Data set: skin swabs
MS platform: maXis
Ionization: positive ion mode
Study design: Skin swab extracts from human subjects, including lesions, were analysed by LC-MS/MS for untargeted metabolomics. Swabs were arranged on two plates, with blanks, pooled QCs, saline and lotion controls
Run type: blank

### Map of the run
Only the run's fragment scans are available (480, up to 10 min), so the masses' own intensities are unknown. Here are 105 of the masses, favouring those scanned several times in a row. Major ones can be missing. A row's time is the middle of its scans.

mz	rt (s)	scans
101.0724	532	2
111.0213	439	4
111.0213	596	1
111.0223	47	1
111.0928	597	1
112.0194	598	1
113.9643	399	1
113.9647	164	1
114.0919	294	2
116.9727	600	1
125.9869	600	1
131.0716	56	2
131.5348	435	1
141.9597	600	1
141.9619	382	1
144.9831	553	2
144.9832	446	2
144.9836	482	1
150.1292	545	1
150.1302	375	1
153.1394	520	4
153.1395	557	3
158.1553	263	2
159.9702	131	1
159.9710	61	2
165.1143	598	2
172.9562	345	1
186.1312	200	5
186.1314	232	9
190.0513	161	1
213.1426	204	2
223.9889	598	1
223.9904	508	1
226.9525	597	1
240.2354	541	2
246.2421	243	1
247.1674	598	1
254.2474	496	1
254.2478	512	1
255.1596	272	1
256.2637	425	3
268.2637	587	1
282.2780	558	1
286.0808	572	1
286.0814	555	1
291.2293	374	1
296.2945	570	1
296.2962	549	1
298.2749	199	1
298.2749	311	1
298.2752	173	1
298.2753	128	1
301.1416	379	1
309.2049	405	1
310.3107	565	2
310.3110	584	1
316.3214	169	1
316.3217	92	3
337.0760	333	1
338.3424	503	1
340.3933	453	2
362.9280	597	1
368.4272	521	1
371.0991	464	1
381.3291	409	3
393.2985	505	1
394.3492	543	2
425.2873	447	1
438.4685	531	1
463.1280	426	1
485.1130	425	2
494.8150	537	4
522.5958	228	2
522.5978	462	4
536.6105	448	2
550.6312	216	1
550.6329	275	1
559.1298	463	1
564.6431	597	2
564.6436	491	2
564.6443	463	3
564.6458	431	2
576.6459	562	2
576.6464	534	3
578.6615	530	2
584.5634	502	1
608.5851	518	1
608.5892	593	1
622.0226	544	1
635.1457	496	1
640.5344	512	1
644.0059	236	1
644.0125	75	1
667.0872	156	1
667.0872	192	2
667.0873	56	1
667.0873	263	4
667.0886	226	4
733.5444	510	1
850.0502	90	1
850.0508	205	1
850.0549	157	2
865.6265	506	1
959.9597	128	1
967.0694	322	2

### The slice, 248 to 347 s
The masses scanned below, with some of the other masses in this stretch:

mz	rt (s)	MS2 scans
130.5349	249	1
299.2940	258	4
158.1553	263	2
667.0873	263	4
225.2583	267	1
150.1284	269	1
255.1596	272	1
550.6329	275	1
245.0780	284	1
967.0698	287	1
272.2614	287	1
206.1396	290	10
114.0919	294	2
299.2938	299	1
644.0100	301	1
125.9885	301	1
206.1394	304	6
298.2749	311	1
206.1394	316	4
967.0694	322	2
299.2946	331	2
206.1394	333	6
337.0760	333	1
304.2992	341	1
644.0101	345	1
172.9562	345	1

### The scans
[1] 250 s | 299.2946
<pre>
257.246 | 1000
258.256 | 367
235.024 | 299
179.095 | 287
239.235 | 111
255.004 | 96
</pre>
C19H39O2+; most likely C19H38O2 as [M+H]+. No structure assigned. Estimated probability 0.95. Likely class: Fatty Acyls.
Candidates for C19H38O2 [M+H]+, with the chance of each: Isopropyl palmitate, CCCCCCCCCCCCCCCC(=O)OC(C)C, p=0.46; propan-2-yl 4,8,12-trimethyltridecanoate, CC(C)CCCC(C)CCCC(C)CCC(=O)OC(C)C, p=0.04; other, p=0.50
Annotated peaks: 257.246 C16H33O2+ (C3H6 lost); 239.235 C16H31O+ (C3H8O lost)

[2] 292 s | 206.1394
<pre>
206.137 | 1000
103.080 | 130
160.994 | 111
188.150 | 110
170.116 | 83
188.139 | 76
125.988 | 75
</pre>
Ion formula C9H20NO4+; adduct and structure open. A better scan would help confirm this.

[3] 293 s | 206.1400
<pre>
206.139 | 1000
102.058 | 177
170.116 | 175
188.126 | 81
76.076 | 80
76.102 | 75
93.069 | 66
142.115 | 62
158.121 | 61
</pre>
Ion formula C9H20NO4+; adduct and structure open.

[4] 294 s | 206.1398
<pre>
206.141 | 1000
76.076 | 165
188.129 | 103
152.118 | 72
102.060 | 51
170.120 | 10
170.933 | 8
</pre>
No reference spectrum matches. No formula scored well. Losses from the precursor: H2O to 188.129.

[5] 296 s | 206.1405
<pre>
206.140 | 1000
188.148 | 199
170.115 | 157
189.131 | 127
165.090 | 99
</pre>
Ion formula C9H20NO4+; adduct and structure open. A better scan would help confirm this.

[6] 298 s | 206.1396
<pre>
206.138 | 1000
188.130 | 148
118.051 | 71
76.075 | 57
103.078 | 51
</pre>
Ion formula probably C9H20NO4+.

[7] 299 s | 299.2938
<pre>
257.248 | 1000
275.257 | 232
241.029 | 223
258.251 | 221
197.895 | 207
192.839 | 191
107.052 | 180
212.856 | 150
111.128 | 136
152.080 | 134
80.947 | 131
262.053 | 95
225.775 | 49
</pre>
C19H39O2+; most likely C19H38O2 as [M+H]+. No structure assigned.

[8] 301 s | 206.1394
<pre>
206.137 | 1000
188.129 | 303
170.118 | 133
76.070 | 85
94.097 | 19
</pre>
Tentatively Dexpanthenol, CC(C)(CO)C(O)C(=O)NCCCO (C9H19NO4, [M+H]+). Estimated probability 0.63.
Candidates for C9H19NO4 [M+H]+, with the chance of each: Dexpanthenol, CC(C)(CO)C(O)C(=O)NCCCO, p=0.63; CC(O)CNC(=O)C(O)C(C)(C)CO (in silico), p=0.06; other, p=0.31
Annotated peaks: 206.137 precursor; 188.129 C9H18NO3+ (H2O lost); 170.118 C9H16NO2+ (2 H2O lost)

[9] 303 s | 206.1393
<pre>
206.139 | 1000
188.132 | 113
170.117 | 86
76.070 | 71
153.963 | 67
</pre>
C9H20NO4+; most likely C9H19NO4 as [M+H]+. No structure assigned.

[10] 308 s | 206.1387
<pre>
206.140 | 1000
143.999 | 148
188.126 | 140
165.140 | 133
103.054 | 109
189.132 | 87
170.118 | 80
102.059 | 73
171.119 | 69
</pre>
Ion formula C9H20NO4+; adduct and structure open. A better scan would help confirm this.

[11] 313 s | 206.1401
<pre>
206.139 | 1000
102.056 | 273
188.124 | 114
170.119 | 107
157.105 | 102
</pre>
C9H20NO4+; most likely C9H19NO4 as [M+H]+. No structure assigned. Estimated probability 0.82.
Candidates for C9H19NO4 [M+H]+, with the chance of each: Dexpanthenol, CC(C)(CO)C(O)C(=O)NCCCO, p=0.32; other, p=0.68
Annotated peaks: 206.139 precursor; 170.119 C9H16NO2+ (2 H2O lost); 102.056 C4H8NO2+

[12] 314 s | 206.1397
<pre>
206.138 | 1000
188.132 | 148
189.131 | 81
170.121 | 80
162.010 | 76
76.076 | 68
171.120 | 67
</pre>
Ion formula probably C9H20NO4+.

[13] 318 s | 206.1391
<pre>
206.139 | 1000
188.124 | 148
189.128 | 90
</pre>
Ion formula probably C9H20NO4+. A better scan would help confirm this.

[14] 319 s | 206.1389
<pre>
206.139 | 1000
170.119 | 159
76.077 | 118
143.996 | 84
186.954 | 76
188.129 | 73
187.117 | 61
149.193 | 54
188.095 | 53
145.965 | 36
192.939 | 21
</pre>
Tentatively Dexpanthenol, CC(C)(CO)C(O)C(=O)NCCCO (C9H19NO4, [M+H]+).

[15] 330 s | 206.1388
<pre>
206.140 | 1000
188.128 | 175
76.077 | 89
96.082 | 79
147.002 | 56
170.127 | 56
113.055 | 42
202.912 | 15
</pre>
Likely Dexpanthenol, CC(C)(CO)C(O)C(=O)NCCCO or a close isomer (C9H19NO4, [M+H]+). Estimated probability 0.74.
Candidates for C9H19NO4 [M+H]+, with the chance of each: Dexpanthenol, CC(C)(CO)C(O)C(=O)NCCCO, p=0.34; 2,2-dihydroxy-N-(3-hydroxypropyl)-3,3-dimethylbutanamide, CC(C)(C)C(O)(O)C(=O)NCCCO, p=0.03; CC(O)CNC(=O)C(O)C(C)(C)CO (in silico), p=0.03; other, p=0.60
Annotated peaks: 206.140 precursor; 188.128 C9H18NO3+ (H2O lost); 96.082 C6H10N+; 76.077 C3H10NO+

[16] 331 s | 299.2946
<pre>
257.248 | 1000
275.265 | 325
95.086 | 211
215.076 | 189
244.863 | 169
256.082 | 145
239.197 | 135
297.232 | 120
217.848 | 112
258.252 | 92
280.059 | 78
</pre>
Tentatively Isopropyl palmitate, CCCCCCCCCCCCCCCC(=O)OC(C)C or a related isomer (C19H38O2, [M+H]+). Estimated probability 0.53. Likely class: Fatty Acyls.
Candidates for C19H38O2 [M+H]+, with the chance of each: Isopropyl palmitate, CCCCCCCCCCCCCCCC(=O)OC(C)C, p=0.39; other, p=0.61
Annotated peaks: 257.248 C16H33O2+ (C3H6 lost); 95.086 C7H11+

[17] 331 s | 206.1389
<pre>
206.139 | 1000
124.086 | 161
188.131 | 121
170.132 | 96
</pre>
Ion formula C9H20NO4+; adduct and structure open. A better scan would help confirm this.

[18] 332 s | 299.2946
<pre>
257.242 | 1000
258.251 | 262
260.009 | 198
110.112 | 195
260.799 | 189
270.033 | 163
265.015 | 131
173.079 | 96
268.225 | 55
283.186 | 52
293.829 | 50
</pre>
Ion formula probably C19H39O2+. Some main peaks are unassigned, so the spectrum may be mixed.

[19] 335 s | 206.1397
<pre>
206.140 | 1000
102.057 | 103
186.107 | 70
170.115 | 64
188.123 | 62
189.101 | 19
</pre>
Ion formula C9H20NO4+; adduct and structure open. A better scan would help confirm this.

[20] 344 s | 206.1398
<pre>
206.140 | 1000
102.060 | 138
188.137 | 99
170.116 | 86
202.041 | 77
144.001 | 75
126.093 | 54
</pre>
Ion formula C9H20NO4+; adduct and structure open. A better scan would help confirm this.

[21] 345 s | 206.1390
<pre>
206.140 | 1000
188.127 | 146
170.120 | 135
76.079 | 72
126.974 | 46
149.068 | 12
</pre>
Ion formula C9H20NO4+; adduct and structure open. A better scan would help confirm this.

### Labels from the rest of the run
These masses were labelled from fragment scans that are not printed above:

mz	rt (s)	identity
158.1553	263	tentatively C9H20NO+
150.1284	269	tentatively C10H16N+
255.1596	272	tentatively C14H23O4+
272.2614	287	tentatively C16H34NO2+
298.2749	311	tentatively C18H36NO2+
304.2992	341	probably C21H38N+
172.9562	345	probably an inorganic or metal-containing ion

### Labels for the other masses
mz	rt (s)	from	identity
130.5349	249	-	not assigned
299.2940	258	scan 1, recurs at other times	probably C19H38O2 [M+H]+ (perhaps background, or a peak's tail)
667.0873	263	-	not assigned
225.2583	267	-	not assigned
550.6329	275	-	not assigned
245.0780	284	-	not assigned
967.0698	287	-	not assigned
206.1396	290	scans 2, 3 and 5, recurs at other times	probably C9H20NO4+ (perhaps background, or a peak's tail)
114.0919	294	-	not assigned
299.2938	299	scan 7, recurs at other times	probably C19H38O2 [M+H]+ (perhaps background, or a peak's tail)
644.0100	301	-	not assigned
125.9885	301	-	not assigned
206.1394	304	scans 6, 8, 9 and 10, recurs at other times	tentatively Dexpanthenol, C9H19NO4 [M+H]+ (perhaps background, or a peak's tail)
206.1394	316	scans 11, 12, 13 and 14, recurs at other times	tentatively Dexpanthenol, C9H19NO4 [M+H]+ (perhaps background, or a peak's tail)
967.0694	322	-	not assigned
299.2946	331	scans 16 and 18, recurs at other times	tentatively Isopropyl palmitate or an isomer, C19H38O2 [M+H]+, usually a lab contaminant (perhaps background, or a peak's tail)
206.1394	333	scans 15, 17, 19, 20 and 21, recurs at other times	likely Dexpanthenol or an isomer, C9H19NO4 [M+H]+ (perhaps background, or a peak's tail)
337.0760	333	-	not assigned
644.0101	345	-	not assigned